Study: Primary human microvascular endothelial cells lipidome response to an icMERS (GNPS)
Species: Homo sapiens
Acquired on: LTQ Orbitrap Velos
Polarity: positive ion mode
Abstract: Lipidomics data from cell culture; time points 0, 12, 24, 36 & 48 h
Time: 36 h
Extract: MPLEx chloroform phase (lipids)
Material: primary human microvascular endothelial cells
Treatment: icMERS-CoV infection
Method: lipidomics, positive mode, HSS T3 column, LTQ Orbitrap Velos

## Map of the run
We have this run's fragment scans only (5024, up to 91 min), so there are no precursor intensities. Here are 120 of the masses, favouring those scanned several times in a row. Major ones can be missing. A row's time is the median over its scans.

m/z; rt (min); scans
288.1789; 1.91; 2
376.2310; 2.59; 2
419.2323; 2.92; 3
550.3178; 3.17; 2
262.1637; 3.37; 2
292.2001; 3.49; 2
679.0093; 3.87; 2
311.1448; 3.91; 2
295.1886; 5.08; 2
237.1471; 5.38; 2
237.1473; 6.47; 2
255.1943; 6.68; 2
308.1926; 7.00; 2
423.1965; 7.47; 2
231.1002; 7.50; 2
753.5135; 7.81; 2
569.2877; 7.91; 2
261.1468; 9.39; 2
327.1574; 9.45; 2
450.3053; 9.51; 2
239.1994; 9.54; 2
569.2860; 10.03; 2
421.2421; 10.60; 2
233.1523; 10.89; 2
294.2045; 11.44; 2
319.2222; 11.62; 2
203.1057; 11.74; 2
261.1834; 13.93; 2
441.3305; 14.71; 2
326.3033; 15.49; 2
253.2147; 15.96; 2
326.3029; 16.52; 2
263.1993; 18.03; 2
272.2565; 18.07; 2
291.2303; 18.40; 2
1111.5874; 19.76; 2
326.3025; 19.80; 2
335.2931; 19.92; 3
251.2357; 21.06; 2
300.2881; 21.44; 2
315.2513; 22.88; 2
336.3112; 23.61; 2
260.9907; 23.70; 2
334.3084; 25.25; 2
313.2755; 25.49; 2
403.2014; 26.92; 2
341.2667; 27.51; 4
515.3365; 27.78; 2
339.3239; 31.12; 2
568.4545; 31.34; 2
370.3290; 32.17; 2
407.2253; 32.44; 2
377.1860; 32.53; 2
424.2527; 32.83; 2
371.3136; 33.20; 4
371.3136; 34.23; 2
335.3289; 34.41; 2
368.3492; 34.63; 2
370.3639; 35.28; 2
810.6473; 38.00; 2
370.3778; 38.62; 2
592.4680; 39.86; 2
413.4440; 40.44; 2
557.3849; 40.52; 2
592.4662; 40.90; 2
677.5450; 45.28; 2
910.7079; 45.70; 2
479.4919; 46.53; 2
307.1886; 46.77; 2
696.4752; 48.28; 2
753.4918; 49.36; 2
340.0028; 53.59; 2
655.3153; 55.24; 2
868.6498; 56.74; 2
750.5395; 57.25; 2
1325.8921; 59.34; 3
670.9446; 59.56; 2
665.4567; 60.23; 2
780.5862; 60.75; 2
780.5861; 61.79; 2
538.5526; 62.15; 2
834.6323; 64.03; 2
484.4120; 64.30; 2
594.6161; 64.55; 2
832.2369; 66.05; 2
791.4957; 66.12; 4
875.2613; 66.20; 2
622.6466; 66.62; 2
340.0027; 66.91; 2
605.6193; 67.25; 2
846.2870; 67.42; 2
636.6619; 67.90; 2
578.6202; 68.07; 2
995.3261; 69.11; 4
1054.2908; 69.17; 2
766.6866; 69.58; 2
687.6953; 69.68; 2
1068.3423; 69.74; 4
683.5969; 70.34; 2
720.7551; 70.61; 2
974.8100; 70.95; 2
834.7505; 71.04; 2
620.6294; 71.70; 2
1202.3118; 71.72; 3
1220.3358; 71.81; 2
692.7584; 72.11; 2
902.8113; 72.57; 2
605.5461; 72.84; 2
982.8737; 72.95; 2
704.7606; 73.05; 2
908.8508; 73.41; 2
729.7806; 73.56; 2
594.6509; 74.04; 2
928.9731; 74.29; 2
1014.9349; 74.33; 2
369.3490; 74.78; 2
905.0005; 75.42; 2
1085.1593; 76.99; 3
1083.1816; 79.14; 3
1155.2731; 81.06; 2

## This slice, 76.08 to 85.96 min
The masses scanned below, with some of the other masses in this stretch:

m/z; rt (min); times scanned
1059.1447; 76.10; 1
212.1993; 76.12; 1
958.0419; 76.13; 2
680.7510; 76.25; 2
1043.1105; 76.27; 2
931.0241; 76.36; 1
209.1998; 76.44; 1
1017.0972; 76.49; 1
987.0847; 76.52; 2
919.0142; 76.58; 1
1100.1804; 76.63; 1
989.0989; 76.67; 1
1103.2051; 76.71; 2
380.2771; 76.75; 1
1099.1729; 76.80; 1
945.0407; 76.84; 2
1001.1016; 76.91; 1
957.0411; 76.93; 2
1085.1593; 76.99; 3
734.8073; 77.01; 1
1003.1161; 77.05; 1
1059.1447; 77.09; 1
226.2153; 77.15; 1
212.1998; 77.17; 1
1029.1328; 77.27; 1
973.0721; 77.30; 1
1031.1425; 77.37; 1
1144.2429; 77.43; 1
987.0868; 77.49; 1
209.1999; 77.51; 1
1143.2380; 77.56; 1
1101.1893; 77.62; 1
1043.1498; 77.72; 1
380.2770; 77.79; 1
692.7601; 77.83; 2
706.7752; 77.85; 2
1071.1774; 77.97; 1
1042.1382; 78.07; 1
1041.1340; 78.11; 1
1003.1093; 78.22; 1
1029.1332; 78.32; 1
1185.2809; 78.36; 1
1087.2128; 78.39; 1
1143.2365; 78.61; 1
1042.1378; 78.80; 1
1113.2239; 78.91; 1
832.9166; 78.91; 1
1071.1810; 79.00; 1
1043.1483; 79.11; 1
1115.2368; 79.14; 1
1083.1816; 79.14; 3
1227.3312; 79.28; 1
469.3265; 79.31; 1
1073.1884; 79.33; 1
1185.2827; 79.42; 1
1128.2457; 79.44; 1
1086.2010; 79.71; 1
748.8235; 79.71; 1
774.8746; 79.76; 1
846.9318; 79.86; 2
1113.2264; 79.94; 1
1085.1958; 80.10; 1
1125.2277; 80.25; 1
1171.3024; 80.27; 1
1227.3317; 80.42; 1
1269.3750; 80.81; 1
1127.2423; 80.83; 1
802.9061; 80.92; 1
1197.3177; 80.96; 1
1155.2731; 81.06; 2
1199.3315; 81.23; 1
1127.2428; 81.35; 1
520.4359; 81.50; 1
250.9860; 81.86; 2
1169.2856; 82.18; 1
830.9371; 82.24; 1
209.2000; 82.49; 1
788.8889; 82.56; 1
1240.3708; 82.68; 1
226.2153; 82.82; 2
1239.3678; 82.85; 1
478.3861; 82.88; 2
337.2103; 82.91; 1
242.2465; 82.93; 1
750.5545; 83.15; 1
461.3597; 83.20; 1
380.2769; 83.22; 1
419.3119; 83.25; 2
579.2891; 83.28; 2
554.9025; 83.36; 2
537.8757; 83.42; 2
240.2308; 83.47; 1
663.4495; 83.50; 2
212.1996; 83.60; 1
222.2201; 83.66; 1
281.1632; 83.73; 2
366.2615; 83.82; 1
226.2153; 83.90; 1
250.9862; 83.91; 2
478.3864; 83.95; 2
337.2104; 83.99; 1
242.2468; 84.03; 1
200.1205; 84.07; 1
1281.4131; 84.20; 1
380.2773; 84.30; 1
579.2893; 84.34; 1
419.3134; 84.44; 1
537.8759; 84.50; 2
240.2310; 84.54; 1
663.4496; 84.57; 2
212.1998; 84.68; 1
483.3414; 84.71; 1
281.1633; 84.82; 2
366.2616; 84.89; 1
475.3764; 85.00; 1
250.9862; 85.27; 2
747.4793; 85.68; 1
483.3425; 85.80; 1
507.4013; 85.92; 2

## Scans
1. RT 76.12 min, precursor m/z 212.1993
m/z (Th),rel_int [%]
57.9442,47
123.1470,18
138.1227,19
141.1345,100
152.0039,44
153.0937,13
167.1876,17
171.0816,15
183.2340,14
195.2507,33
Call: Tentative composition C13H26NO+. This scan alone may not settle the call. Some main peaks are unassigned, so the spectrum may be mixed.

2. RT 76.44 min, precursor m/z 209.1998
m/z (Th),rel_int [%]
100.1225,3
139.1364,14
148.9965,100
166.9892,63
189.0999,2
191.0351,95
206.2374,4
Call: The ion is C13H25N2+. This scan alone may not settle the call. Some main peaks are unassigned, so the spectrum may be mixed.

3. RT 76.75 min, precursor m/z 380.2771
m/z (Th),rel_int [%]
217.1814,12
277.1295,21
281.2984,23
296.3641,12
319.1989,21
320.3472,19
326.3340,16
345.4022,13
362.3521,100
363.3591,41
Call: Tentative composition C22H38NO4+.

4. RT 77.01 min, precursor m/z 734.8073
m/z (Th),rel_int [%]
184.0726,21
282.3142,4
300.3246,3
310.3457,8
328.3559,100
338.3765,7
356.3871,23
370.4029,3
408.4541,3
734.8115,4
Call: Formula candidates: C50H104NO+ 0.54. Under C50H104NO+: peaks explained: 356.3871 C23H50NO+, 338.3765 C23H48N+, 328.3559 C21H46NO+, 310.3457 C21H44N+.

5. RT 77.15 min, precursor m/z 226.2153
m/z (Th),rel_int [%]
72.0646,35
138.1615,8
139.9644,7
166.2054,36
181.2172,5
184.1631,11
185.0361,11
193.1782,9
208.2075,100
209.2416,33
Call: Tentative composition C14H28NO+. This ion alone may not settle the call.

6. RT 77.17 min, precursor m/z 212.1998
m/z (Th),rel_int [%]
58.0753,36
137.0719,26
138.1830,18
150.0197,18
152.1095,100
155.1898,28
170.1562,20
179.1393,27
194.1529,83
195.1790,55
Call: Tentative composition C13H26NO+. Some main peaks are unassigned, so the spectrum may be mixed.

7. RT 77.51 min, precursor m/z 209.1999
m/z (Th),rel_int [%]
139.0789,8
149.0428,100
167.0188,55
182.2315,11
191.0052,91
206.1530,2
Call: The ion is C13H25N2+. This scan alone may not settle the call. Some main peaks are unassigned, so the spectrum may be mixed.

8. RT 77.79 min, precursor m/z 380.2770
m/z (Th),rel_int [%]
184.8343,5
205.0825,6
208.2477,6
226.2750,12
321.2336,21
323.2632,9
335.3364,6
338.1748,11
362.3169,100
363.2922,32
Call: Tentative composition C22H38NO4+. This scan alone may not settle the call. Some main peaks are unassigned, so the spectrum may be mixed.

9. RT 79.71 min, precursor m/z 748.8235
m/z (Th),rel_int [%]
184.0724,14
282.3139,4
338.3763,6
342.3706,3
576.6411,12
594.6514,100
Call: Level 4: C51H106NO+.
Peak assignments: 338.3763 C23H48N+ | 576.6411 C40H82N+ | 594.6514 C40H84NO+

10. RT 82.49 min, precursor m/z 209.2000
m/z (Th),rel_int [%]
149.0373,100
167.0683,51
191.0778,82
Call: Reads as siloxane background ion. This scan alone may not settle the call.

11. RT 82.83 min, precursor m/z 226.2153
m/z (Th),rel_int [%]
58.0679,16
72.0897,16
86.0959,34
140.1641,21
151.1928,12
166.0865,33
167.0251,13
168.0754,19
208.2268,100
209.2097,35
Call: Tentative composition C14H28NO+. This ion alone may not settle the call. Some main peaks are unassigned, so the spectrum may be mixed.

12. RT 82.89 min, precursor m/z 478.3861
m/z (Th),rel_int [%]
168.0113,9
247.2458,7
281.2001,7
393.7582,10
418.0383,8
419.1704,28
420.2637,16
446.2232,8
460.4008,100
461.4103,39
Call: Tentative composition C29H52NO4+.

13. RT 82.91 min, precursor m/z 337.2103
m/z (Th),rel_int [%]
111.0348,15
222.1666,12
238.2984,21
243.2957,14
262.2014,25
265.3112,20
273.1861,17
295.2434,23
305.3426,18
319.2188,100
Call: Tentative composition C18H29N2O4+. Some main peaks are unassigned, so the spectrum may be mixed.

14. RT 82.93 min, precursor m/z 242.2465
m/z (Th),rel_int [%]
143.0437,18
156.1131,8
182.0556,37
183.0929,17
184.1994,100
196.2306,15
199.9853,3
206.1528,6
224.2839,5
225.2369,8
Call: Tentative composition C15H32NO+. This scan alone may not settle the call. Some main peaks are unassigned, so the spectrum may be mixed.

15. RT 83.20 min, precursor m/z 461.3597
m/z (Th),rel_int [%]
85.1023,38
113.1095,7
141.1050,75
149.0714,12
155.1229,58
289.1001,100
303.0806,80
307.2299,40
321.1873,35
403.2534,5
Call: Tentative composition C29H49O4+. This ion alone may not settle the call. Some main peaks are unassigned, so the spectrum may be mixed.

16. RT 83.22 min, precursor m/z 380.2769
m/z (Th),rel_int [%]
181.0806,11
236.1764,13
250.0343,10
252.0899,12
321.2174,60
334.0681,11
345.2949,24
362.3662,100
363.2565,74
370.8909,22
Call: Tentative composition C22H38NO4+. This scan alone may not settle the call.

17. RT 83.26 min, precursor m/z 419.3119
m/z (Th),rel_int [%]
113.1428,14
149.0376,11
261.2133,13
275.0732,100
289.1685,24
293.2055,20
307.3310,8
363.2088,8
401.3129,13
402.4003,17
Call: Tentative composition C26H43O4+. This scan alone may not settle the call. Some main peaks are unassigned, so the spectrum may be mixed.

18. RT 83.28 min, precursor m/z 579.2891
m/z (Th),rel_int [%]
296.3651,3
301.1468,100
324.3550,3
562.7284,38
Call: Tentative composition C32H44NaO8+. This scan alone may not settle the call. Some main peaks are unassigned, so the spectrum may be mixed.

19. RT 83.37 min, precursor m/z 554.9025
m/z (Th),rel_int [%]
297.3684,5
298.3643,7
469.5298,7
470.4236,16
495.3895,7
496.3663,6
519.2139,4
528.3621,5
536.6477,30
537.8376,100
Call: Reads as inorganic or metal-containing ion. This scan alone may not settle the call.

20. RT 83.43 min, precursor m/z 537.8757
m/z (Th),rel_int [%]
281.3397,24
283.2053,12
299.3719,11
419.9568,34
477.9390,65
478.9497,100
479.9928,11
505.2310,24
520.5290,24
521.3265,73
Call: Reads as inorganic or metal-containing ion. This scan alone may not settle the call.

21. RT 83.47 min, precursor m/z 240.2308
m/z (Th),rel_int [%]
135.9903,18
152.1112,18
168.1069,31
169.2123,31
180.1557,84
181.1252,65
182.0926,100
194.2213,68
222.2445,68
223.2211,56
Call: Tentative composition C15H30NO+. This scan alone may not settle the call. Some main peaks are unassigned, so the spectrum may be mixed.

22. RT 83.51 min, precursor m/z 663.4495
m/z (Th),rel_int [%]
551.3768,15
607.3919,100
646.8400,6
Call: The ion is C42H64O4P+. This scan alone may not settle the call.

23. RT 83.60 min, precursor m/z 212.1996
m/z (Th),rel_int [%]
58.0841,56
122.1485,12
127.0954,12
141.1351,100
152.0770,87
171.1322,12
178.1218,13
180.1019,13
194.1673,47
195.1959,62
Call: Tentative composition C13H26NO+. This scan alone may not settle the call. Some main peaks are unassigned, so the spectrum may be mixed.

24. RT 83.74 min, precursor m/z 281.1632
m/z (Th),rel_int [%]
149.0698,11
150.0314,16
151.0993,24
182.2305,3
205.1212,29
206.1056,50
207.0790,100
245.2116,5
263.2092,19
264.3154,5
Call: C18H21N2O+; most likely C18H20N2O as [M+H]+. No structure assigned.
Peak assignments: 149.0698 C8H9N2O+ | 151.0993 C9H13NO+• | 207.0790 C15H11O+

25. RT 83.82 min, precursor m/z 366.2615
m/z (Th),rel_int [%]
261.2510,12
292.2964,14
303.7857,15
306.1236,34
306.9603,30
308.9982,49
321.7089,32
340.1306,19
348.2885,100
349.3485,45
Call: Tentative composition C21H36NO4+. Some main peaks are unassigned, so the spectrum may be mixed.

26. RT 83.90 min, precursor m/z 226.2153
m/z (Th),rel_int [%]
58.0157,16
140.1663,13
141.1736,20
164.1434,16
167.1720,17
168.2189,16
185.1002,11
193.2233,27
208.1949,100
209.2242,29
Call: Tentative composition C14H28NO+. This ion alone may not settle the call. Some main peaks are unassigned, so the spectrum may be mixed.

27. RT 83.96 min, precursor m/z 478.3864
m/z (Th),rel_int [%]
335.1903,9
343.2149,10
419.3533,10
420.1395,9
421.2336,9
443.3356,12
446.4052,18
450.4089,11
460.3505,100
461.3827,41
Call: Tentative composition C29H52NO4+.

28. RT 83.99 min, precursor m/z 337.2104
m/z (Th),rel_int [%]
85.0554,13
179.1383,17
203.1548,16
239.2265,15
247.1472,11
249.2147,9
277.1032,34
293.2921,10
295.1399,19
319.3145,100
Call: Tentative composition C18H29N2O4+. This scan alone may not settle the call. Some main peaks are unassigned, so the spectrum may be mixed.

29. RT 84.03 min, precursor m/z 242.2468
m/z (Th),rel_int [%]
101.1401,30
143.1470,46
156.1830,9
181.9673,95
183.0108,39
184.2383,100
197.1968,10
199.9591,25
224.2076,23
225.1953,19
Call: Tentative composition C15H32NO+. This scan alone may not settle the call. Some main peaks are unassigned, so the spectrum may be mixed.

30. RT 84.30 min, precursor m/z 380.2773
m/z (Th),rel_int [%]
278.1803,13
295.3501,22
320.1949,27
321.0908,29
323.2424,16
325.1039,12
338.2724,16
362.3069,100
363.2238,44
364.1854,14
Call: Tentative composition C22H38NO4+. Some main peaks are unassigned, so the spectrum may be mixed.

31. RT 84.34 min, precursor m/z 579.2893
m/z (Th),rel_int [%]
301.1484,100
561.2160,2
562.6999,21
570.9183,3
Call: Tentative composition C32H44NaO8+. This scan alone may not settle the call. Some main peaks are unassigned, so the spectrum may be mixed.

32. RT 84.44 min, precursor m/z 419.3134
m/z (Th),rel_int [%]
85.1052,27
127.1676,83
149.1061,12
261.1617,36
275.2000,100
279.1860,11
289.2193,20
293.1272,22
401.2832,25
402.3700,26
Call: Tentative composition C26H43O4+. Some main peaks are unassigned, so the spectrum may be mixed.

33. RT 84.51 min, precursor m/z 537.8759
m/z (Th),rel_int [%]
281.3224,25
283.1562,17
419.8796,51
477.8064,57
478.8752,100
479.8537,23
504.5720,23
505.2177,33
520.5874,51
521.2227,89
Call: Reads as inorganic or metal-containing ion. This scan alone may not settle the call.

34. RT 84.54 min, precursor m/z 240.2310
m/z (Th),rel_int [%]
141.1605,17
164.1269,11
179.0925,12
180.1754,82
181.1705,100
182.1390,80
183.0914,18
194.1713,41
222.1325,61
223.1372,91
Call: Tentative composition C15H30NO+. This scan alone may not settle the call. Some main peaks are unassigned, so the spectrum may be mixed.

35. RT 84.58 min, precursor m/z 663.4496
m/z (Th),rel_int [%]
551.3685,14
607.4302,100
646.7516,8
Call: The ion is C42H64O4P+. This scan alone may not settle the call.

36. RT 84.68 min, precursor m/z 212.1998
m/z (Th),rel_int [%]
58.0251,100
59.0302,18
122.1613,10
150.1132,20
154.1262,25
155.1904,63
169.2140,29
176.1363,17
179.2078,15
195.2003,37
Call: Tentative composition C13H26NO+. Some main peaks are unassigned, so the spectrum may be mixed.

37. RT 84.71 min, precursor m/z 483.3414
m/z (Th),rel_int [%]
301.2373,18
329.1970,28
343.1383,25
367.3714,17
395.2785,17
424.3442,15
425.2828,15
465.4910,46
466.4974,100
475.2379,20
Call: Tentative composition C29H48NaO4+. This scan alone may not settle the call.

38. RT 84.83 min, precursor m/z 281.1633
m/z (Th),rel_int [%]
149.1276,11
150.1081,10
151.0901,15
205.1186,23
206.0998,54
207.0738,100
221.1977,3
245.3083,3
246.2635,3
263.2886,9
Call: Tentative composition C18H21N2O+. This scan alone may not settle the call. Some main peaks are unassigned, so the spectrum may be mixed.

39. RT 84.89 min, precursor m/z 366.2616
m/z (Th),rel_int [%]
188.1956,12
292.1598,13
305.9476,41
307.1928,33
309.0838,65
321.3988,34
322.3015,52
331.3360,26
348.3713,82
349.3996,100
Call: Tentative composition C21H36NO4+. Some main peaks are unassigned, so the spectrum may be mixed.

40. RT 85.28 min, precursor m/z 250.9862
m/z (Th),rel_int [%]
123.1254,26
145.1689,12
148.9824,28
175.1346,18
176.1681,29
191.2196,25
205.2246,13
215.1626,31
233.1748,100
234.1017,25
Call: Unknown.

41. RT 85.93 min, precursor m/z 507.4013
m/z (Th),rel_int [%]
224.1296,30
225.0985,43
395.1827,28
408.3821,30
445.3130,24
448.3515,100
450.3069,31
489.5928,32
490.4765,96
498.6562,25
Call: Tentative composition C31H55O5+.

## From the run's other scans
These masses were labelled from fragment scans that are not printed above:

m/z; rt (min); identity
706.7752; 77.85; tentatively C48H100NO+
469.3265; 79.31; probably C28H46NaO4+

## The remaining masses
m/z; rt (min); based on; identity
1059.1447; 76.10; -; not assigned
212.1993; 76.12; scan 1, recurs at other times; tentatively C13H26NO+ (the spectrum may be mixed) (perhaps background, or a peak's tail)
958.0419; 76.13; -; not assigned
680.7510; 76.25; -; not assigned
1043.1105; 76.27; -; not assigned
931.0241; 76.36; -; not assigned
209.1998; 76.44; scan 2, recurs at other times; probably C13H25N2+ (the spectrum may be mixed) (perhaps background, or a peak's tail)
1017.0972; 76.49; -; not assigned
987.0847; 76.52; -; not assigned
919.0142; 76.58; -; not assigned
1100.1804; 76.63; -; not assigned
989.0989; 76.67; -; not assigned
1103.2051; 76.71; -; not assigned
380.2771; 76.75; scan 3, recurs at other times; tentatively C22H38NO4+ (perhaps background, or a peak's tail)
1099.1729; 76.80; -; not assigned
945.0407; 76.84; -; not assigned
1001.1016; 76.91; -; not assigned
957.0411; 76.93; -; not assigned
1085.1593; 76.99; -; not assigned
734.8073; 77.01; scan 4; not assigned
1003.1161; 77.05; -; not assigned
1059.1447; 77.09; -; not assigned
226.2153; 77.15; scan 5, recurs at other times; tentatively C14H28NO+ (perhaps background, or a peak's tail)
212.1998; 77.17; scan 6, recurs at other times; tentatively C13H26NO+ (the spectrum may be mixed) (perhaps background, or a peak's tail)
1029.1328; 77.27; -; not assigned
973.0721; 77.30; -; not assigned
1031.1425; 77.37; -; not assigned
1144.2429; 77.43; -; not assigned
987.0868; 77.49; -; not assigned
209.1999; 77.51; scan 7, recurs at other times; probably C13H25N2+ (the spectrum may be mixed) (perhaps background, or a peak's tail)
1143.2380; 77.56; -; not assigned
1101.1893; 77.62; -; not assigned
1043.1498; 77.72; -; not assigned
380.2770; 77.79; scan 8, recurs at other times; tentatively C22H38NO4+ (the spectrum may be mixed) (perhaps background, or a peak's tail)
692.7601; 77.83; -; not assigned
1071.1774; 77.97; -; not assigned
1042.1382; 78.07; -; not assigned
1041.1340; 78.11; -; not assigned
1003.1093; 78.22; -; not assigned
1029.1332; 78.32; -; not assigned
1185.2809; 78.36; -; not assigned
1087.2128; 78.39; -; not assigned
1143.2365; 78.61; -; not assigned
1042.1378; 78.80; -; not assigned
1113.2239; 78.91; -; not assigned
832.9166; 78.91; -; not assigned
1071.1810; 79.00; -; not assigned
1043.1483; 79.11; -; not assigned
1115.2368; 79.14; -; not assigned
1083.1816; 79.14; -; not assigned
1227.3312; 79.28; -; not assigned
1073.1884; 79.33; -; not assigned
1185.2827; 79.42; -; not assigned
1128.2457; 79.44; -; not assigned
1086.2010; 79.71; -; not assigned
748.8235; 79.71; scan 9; C51H106NO+
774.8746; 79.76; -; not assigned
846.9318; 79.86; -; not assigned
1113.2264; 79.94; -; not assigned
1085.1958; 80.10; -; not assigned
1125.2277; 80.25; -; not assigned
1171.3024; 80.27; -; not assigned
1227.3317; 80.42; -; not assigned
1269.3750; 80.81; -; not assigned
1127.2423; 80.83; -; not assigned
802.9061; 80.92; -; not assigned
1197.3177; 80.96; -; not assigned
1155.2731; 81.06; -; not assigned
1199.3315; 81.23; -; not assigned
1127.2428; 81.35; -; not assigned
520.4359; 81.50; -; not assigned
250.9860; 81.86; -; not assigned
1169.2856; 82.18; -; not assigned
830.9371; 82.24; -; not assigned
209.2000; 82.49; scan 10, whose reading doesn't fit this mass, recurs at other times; not assigned (perhaps background, or a peak's tail)
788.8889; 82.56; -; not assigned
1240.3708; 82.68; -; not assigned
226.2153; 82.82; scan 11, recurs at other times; tentatively C14H28NO+ (the spectrum may be mixed) (perhaps background, or a peak's tail)
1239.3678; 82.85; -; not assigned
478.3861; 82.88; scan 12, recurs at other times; tentatively C29H52NO4+ (perhaps background, or a peak's tail)
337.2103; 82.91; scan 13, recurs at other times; tentatively C18H29N2O4+ (the spectrum may be mixed) (perhaps background, or a peak's tail)
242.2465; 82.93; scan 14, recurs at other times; tentatively C15H32NO+ (the spectrum may be mixed) (perhaps background, or a peak's tail)
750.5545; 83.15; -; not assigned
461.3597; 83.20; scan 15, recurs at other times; tentatively C29H49O4+ (the spectrum may be mixed) (perhaps background, or a peak's tail)
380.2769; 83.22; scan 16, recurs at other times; tentatively C22H38NO4+ (perhaps background, or a peak's tail)
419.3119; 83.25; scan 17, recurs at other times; tentatively C26H43O4+ (the spectrum may be mixed) (perhaps background, or a peak's tail)
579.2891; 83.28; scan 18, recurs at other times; tentatively C32H44NaO8+ (the spectrum may be mixed) (perhaps background, or a peak's tail)
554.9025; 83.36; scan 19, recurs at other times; probably an inorganic or metal-containing ion (perhaps background, or a peak's tail)
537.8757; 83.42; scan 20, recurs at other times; probably an inorganic or metal-containing ion (perhaps background, or a peak's tail)
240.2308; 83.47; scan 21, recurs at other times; tentatively C15H30NO+ (the spectrum may be mixed) (perhaps background, or a peak's tail)
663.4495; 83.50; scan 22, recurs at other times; probably C42H64O4P+ (perhaps background, or a peak's tail)
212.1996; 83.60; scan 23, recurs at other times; tentatively C13H26NO+ (the spectrum may be mixed) (perhaps background, or a peak's tail)
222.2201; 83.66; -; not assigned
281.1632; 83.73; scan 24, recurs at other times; probably C18H20N2O [M+H]+ (perhaps background, or a peak's tail)
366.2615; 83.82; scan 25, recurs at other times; tentatively C21H36NO4+ (the spectrum may be mixed) (perhaps background, or a peak's tail)
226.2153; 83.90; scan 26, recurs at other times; tentatively C14H28NO+ (the spectrum may be mixed) (perhaps background, or a peak's tail)
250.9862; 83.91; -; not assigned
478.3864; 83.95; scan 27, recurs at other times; tentatively C29H52NO4+ (perhaps background, or a peak's tail)
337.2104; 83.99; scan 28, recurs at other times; tentatively C18H29N2O4+ (the spectrum may be mixed) (perhaps background, or a peak's tail)
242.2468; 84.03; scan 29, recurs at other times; tentatively C15H32NO+ (the spectrum may be mixed) (perhaps background, or a peak's tail)
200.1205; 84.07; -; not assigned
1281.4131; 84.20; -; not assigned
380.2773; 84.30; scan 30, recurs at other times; tentatively C22H38NO4+ (the spectrum may be mixed) (perhaps background, or a peak's tail)
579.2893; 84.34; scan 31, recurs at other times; tentatively C32H44NaO8+ (the spectrum may be mixed) (perhaps background, or a peak's tail)
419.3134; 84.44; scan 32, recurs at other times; tentatively C26H43O4+ (the spectrum may be mixed) (perhaps background, or a peak's tail)
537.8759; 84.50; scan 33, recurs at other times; probably an inorganic or metal-containing ion (perhaps background, or a peak's tail)
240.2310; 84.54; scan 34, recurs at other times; tentatively C15H30NO+ (the spectrum may be mixed) (perhaps background, or a peak's tail)
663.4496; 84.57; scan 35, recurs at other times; probably C42H64O4P+ (perhaps background, or a peak's tail)
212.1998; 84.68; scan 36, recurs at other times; tentatively C13H26NO+ (the spectrum may be mixed) (perhaps background, or a peak's tail)
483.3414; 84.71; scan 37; tentatively C29H48NaO4+
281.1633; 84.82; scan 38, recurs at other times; tentatively C18H21N2O+ (the spectrum may be mixed) (perhaps background, or a peak's tail)
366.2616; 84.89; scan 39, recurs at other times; tentatively C21H36NO4+ (the spectrum may be mixed) (perhaps background, or a peak's tail)
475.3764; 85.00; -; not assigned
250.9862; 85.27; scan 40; not assigned
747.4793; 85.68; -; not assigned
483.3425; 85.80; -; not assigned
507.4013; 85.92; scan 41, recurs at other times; tentatively C31H55O5+ (perhaps background, or a peak's tail)